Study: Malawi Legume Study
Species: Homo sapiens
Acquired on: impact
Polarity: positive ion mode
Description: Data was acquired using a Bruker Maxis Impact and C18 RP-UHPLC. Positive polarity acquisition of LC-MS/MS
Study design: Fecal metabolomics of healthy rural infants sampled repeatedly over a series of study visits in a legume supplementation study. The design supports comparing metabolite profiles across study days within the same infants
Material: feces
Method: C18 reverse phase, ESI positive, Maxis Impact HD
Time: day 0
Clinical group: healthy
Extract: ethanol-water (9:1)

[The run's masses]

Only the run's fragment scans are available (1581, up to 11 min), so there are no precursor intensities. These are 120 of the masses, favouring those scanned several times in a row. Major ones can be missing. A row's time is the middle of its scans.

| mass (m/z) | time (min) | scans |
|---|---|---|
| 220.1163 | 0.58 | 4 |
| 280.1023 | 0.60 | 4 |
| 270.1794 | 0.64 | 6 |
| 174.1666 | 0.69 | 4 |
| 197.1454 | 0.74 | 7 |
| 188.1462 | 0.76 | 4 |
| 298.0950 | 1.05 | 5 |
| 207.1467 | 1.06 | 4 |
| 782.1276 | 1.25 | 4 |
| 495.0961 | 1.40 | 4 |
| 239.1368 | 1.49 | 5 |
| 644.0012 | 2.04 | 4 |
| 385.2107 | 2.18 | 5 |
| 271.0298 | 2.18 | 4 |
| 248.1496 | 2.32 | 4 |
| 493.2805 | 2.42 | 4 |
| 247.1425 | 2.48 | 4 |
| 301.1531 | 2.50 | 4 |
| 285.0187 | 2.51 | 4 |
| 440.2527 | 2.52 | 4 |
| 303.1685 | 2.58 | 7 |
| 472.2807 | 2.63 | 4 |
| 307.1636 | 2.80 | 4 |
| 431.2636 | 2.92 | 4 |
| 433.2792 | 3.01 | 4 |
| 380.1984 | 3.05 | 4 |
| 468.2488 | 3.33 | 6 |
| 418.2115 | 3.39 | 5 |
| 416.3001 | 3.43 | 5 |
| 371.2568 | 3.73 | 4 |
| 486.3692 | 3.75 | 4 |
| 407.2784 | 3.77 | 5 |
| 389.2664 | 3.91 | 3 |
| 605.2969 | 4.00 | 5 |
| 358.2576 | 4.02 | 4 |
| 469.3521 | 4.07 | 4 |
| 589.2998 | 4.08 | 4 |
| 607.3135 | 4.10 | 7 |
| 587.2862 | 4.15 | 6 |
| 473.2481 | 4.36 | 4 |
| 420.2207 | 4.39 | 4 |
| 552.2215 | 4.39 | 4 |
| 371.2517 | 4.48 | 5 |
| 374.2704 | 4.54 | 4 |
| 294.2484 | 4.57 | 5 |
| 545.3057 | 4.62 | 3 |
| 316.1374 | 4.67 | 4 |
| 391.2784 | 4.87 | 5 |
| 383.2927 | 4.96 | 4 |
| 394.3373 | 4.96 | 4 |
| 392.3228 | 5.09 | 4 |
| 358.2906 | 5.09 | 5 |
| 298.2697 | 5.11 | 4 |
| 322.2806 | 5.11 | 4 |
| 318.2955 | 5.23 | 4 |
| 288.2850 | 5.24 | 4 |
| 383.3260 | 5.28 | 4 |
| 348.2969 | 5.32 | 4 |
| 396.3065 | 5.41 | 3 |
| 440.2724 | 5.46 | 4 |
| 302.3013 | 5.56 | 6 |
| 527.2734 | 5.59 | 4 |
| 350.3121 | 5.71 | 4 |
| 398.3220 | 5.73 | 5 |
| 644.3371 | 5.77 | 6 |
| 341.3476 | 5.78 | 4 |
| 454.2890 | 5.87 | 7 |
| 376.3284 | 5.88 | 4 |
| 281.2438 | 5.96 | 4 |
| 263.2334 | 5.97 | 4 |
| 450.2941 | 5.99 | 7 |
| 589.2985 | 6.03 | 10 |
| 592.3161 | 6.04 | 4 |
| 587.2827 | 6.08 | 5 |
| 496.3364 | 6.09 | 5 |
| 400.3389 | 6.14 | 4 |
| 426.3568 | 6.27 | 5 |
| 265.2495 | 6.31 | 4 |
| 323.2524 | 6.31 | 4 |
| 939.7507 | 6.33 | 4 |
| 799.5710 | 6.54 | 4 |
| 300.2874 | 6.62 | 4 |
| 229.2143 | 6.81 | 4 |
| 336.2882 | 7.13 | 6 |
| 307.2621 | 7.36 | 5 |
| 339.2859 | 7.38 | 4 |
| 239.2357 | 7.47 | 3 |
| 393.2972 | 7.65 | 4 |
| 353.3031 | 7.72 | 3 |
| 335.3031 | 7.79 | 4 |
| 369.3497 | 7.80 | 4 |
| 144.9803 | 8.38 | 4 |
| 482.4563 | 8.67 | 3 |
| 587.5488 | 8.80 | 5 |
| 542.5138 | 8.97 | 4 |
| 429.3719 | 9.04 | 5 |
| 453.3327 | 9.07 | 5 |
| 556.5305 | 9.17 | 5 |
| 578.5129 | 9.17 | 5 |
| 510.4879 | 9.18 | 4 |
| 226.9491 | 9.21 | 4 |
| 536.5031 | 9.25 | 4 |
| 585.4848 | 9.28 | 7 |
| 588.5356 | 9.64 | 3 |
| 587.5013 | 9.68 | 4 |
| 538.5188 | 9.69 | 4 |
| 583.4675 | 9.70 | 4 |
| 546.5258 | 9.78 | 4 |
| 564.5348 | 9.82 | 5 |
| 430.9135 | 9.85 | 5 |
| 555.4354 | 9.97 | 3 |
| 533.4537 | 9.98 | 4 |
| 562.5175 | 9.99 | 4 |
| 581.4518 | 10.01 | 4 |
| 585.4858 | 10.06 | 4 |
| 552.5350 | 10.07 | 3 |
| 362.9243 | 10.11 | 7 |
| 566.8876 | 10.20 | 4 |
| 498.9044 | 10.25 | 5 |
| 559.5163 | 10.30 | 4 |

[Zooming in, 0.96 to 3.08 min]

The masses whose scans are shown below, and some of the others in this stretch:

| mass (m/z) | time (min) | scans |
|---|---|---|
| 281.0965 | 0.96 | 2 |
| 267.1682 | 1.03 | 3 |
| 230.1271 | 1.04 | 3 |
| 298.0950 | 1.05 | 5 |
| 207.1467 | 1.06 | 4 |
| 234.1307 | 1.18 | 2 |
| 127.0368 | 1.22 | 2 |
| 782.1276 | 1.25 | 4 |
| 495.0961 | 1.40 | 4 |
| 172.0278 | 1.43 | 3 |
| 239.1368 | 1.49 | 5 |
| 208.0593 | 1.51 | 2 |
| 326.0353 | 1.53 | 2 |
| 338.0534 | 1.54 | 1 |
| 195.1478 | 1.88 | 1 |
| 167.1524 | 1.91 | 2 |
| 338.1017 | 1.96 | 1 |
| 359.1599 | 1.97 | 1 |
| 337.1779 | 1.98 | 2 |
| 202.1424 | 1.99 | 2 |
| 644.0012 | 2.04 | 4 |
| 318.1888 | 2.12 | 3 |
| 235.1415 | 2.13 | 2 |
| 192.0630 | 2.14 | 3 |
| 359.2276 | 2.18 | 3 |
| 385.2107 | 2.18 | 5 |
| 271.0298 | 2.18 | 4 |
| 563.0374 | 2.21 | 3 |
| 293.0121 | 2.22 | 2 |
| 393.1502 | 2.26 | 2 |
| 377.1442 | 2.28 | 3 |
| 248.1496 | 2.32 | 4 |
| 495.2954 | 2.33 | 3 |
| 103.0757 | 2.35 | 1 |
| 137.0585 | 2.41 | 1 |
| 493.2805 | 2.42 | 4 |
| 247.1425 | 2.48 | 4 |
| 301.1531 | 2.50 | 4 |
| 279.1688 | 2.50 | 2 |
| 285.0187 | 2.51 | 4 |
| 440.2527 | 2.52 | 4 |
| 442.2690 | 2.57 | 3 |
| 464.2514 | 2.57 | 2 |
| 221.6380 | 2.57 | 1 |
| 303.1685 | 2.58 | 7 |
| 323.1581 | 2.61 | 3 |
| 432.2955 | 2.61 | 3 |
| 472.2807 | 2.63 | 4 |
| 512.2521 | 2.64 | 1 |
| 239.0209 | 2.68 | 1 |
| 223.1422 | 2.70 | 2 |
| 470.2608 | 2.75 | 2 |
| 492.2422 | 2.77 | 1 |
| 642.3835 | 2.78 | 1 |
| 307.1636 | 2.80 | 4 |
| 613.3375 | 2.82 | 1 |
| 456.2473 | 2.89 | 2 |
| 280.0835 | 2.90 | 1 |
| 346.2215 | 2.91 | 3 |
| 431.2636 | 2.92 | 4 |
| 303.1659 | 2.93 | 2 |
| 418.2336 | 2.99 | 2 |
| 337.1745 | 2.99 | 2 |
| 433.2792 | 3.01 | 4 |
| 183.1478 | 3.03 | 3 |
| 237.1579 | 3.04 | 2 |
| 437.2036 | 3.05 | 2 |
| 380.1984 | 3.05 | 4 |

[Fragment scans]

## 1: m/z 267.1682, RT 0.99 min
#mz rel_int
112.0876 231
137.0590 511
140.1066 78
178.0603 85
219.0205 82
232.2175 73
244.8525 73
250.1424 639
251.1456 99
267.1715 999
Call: C14H23N2O3+; most likely C14H22N2O3 as [M+H]+. No structure assigned. This scan alone may not settle the call. (p = 0.82).
Peak assignments: 267.1715 precursor; 250.1424 C14H20NO3+ loss of NH3; 140.1066 C8H14NO+ loss of C6H9NO2; 137.0590 C8H9O2+ loss of C6H14N2O
Structure candidates for C14H22N2O3 [M+H]+, most likely first: COc1cc(CCC(=O)NCCCCN)ccc1O: 0.12; N-(5-aminopentyl)-3-(3,4-dihydroxyphenyl)propanamide, NCCCCCNC(=O)CCc1ccc(O)c(O)c1: 0.03; not listed: 0.85

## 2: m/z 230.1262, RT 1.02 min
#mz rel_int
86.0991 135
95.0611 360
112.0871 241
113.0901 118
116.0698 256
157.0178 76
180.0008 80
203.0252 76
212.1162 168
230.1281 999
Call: Tentative formulas, best first: C8H16N5O3+, score 0.21. Fragments with one fitting formula: 95.0611 C5H7N2+.

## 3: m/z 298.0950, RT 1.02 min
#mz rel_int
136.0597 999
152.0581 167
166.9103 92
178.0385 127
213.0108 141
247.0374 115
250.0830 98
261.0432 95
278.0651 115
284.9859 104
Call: Tentatively 5'-methylthioadenosine, CSCC1OC(n2cnc3c(N)ncnc32)C(O)C1O (C11H15N5O3S, [M+H]+). This scan alone may not settle the call. (p = 0.51).
Structure candidates for C11H15N5O3S [M+H]+, most likely first: 5'-methylthioadenosine, CSCC1OC(n2cnc3c(N)ncnc32)C(O)C1O: 0.51; CSC1C(O)C(CO)OC1n1cnc2c(N)ncnc21: 0.11; CC1(n2cnc3c(N)ncnc32)OC(CO)C(O)C1S: 0.04; not listed: 0.34

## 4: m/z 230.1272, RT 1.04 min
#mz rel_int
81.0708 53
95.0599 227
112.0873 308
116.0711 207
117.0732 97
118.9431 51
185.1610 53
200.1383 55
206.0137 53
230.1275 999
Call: The ion is C13H16N3O+. This scan alone may not settle the call.

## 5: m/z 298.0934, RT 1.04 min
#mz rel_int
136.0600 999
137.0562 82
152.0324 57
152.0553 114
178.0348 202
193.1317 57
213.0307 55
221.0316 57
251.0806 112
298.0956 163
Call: Not annotated.

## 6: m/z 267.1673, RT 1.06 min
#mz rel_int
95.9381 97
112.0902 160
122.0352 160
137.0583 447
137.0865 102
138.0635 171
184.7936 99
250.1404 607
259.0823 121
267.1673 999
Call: Precursor loses NH3 to 250.1404.

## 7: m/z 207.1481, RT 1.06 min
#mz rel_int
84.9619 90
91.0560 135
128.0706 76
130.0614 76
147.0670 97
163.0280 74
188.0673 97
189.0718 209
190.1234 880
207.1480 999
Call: C12H19N2O+; most likely C12H18N2O as [M+H]+. No structure assigned. This scan alone may not settle the call. (p = 0.88).
Peak assignments: 207.1480 precursor; 190.1234 C12H16NO+ loss of NH3

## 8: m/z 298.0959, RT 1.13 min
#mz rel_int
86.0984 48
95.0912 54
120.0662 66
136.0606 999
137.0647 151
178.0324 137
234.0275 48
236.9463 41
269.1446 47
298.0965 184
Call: Tentatively 5'-methylthioadenosine, CSCC1OC(n2cnc3c(N)ncnc32)C(O)C1O or a related isomer (C11H15N5O3S, [M+H]+). This scan alone may not settle the call. (p = 0.52).
Peak assignments: 298.0965 precursor; 178.0324 C9H8NOS+ loss of C2H8N4O2; 136.0606 C5H6N5+ loss of C6H10O3S; 120.0662 C4H10NO3+ loss of C7H6N4S
Structure candidates for C11H15N5O3S [M+H]+, most likely first: 5'-methylthioadenosine, CSCC1OC(n2cnc3c(N)ncnc32)C(O)C1O: 0.24; CSC1C(O)C(CO)OC1n1cnc2c(N)ncnc21: 0.08; 2-(6-aminopurin-9-yl)-5-(2-sulfanylethyl)oxolane-3,4-diol, Nc1ncnc2c1ncn2C1OC(CCS)C(O)C1O: 0.03; not listed: 0.65

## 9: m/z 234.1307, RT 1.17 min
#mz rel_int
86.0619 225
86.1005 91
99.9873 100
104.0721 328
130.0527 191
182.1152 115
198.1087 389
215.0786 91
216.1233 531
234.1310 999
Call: Precursor loses 2 H2O to 198.1087.

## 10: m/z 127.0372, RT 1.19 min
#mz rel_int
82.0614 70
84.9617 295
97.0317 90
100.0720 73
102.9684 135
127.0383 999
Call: Likely inorganic or metal-containing ion. This scan alone may not settle the call. (p = 0.59)

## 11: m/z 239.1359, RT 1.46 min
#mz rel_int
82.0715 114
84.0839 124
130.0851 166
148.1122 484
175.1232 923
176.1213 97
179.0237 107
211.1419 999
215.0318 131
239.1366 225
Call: Unknown.

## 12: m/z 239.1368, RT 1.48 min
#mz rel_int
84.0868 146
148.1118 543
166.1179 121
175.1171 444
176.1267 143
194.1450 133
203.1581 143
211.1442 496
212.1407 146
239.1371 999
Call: Precursor loses HCl to 203.1581. Fragments with one fitting formula: 148.1118 C10H14N+.

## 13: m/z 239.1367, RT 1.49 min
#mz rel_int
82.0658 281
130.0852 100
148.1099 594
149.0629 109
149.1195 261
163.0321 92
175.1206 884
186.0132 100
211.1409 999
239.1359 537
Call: Precursor loses CO to 211.1409, CH2O2 + H2O to 175.1206. Fragments with one fitting formula: 82.0658 C5H8N+.

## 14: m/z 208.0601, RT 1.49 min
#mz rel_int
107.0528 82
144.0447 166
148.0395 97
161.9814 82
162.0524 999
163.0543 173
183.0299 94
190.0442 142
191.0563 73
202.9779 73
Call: The ion is C10H10NO4+. This scan alone may not settle the call.

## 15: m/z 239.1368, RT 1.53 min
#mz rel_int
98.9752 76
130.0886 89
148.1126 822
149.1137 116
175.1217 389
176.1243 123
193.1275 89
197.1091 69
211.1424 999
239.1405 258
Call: Unassigned.

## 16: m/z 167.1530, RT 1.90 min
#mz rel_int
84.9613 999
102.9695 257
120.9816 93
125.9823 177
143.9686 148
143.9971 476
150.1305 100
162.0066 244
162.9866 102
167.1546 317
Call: Likely inorganic or metal-containing ion. This scan alone may not settle the call. (p = 0.72)

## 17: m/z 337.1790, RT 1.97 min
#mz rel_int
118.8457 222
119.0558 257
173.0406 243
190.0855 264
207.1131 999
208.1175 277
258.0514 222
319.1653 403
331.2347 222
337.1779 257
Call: Tentative formulas, best first: C14H29N2O5S+, score 0.16. Precursor loses H2O to 319.1653.

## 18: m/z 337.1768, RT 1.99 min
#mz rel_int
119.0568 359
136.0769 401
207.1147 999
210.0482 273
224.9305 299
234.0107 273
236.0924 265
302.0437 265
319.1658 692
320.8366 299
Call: Ion formula probably C20H26NaO3+. This ion alone may not settle the call.

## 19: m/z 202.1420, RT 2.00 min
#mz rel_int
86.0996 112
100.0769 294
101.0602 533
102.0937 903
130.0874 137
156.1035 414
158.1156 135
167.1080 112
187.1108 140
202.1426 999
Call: No confident match or formula.

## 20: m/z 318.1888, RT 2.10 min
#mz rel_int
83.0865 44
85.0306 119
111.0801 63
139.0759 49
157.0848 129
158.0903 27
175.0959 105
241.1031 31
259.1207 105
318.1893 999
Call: The ion is C15H28NO6+. This scan alone may not settle the call.

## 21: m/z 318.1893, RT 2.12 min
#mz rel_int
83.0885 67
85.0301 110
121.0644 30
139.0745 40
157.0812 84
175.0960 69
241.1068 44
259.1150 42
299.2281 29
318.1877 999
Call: The ion is C15H28NO6+. This scan alone may not settle the call.

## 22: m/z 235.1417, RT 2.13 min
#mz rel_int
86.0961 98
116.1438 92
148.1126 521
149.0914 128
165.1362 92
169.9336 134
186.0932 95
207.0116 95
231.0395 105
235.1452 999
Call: Fragments with one fitting formula: 116.1438 C7H18N+, 86.0961 C5H12N+. Possible markers: 86.0961 (leucine or isoleucine immonium).

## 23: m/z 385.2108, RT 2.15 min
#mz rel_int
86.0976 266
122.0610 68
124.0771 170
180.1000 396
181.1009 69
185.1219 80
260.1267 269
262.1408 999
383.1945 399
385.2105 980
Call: Ion formula probably C22H29N2O4+. This scan alone may not settle the call. (p = 0.79).
Peak assignments: 385.2105 precursor; 262.1408 C15H20NO3+ loss of C7H9NO; 260.1267 C15H18NO3+ loss of C7H11NO; 180.1000 C10H14NO2+; 122.0610 C7H8NO+

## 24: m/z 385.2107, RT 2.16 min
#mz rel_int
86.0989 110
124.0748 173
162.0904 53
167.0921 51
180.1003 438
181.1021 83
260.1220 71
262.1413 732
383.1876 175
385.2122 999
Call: Ion formula probably C22H29N2O4+. This scan alone may not settle the call. (p = 0.79).
Peak assignments: 385.2122 precursor; 262.1413 C15H20NO3+ loss of C7H9NO; 180.1003 C10H14NO2+; 162.0904 C10H12NO+; 124.0748 C7H10NO+

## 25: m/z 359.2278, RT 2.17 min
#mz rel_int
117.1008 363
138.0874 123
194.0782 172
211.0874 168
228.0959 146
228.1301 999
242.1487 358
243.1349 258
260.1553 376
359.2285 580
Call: The ion is C16H31N4O5+. This scan alone may not settle the call.

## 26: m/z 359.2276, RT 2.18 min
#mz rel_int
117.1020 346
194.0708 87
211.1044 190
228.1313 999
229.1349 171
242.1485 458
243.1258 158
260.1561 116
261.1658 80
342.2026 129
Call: The ion is C16H31N4O5+. This scan alone may not settle the call.

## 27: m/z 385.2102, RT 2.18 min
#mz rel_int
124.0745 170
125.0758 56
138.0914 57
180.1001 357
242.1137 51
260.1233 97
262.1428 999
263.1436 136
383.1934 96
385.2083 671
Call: Ion formula probably C22H29N2O4+. This scan alone may not settle the call. (p = 0.77).
Peak assignments: 385.2083 precursor; 262.1428 C15H20NO3+ loss of C7H9NO; 180.1001 C10H14NO2+; 138.0914 C8H12NO+; 124.0745 C7H10NO+

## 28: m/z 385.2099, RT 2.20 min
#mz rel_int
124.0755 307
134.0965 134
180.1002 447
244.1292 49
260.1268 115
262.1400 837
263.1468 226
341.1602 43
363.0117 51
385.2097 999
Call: Ion formula probably C22H29N2O4+. This scan alone may not settle the call.

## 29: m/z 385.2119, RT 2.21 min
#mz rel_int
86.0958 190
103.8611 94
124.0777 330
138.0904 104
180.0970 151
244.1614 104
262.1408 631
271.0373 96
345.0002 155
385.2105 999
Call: Ion formula probably C22H29N2O4+.

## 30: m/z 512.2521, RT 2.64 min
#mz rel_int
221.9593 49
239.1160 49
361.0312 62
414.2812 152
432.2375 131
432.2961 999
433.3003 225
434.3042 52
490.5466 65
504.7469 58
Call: Tentative formulas, best first: C22H42NO10S+, score 0.08. Precursor loses SO3 to 432.2961.

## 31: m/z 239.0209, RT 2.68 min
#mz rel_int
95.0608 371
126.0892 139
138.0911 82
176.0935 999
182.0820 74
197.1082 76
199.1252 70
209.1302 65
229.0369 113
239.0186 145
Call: Fragments with one fitting formula: 95.0608 C5H7N2+.

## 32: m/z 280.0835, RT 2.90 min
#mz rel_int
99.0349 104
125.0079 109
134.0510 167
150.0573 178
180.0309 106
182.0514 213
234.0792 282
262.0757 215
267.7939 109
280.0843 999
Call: Unknown.

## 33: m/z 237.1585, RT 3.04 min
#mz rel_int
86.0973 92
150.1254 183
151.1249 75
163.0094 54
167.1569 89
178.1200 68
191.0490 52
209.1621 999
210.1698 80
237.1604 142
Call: Ion formula probably C13H21N2O2+. This scan alone may not settle the call.

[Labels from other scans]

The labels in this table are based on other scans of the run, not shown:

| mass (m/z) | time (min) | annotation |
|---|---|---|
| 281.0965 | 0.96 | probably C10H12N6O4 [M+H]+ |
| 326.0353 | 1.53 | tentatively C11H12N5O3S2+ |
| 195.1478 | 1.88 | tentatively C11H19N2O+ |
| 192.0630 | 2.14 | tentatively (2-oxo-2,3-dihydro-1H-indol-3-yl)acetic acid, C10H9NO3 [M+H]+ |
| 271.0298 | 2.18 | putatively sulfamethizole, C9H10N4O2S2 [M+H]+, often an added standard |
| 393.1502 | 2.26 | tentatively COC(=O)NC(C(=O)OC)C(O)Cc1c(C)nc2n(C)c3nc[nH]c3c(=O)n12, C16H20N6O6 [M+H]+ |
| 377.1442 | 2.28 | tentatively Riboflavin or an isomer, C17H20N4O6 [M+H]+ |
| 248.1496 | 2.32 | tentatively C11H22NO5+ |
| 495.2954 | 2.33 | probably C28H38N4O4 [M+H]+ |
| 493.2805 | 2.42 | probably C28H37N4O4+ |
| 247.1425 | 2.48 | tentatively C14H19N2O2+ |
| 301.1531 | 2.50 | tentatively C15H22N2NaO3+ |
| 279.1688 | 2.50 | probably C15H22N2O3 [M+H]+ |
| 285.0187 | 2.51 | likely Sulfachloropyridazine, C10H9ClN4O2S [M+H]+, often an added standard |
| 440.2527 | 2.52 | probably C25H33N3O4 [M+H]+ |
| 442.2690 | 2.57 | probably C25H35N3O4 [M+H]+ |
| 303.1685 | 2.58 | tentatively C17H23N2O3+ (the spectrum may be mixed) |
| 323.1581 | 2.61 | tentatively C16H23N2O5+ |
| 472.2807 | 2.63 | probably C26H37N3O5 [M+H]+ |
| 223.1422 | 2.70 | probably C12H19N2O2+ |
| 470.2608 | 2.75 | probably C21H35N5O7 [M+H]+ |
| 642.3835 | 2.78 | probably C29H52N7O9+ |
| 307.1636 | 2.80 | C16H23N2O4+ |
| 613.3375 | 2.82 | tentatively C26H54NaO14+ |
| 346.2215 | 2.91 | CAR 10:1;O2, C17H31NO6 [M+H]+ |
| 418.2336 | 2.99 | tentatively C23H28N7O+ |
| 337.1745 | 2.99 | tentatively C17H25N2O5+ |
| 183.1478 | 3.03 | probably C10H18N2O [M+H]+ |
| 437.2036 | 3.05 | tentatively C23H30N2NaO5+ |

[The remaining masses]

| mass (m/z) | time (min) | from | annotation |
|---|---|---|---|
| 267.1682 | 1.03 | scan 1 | probably C14H22N2O3 [M+H]+ |
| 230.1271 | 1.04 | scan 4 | probably C13H16N3O+ |
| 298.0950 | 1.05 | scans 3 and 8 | tentatively 5'-methylthioadenosine, C11H15N5O3S [M+H]+ |
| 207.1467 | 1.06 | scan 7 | probably C12H18N2O [M+H]+ |
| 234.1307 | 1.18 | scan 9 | not assigned |
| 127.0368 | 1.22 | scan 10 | probably an inorganic or metal-containing ion |
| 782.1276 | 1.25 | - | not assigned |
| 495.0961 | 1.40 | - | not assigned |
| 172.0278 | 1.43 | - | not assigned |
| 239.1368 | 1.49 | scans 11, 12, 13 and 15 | not assigned |
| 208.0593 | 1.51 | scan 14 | probably C10H10NO4+ |
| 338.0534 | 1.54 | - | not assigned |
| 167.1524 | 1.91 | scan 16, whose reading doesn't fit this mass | not assigned |
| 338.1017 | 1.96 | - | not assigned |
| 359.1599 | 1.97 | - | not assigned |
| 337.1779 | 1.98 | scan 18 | tentatively C20H26NaO3+ |
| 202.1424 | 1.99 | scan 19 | not assigned |
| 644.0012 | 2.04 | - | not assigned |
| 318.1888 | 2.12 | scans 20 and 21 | probably C15H28NO6+ |
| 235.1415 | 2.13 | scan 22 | not assigned |
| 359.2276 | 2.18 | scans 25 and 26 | probably C16H31N4O5+ |
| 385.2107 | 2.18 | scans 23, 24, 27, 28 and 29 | tentatively C22H29N2O4+ |
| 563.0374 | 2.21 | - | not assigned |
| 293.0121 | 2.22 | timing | probably [M+Na]+ of the molecule that gives 271.0298 (putatively sulfamethizole), often an added standard |
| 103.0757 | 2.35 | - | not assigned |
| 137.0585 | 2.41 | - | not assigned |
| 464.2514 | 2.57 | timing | probably [M+Na]+ of the molecule that gives 442.2690 (C25H35N3O4) |
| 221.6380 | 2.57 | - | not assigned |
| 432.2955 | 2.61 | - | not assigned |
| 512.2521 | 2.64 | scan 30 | not assigned |
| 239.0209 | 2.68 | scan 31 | not assigned |
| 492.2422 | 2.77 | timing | probably [M+Na]+ of the molecule that gives 470.2608 (C21H35N5O7) |
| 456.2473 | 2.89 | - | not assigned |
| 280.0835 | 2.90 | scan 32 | not assigned |
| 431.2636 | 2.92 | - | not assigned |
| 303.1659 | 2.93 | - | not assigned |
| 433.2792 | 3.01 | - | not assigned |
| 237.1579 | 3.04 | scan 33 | tentatively C13H21N2O2+ |
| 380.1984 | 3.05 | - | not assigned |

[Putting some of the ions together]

- At 2.18 min, 2 masses probably come from one molecule, putatively sulfamethizole (C9H10N4O2S2), often an added standard: 271.0298 [M+H]+ and 293.0121 [M+Na]+.
- At 2.57 min, 2 masses probably come from one molecule, C25H35N3O4: 442.2690 [M+H]+ and 464.2514 [M+Na]+.
- At 2.75 min, 2 masses probably come from one molecule, C21H35N5O7: 470.2608 [M+H]+ and 492.2422 [M+Na]+.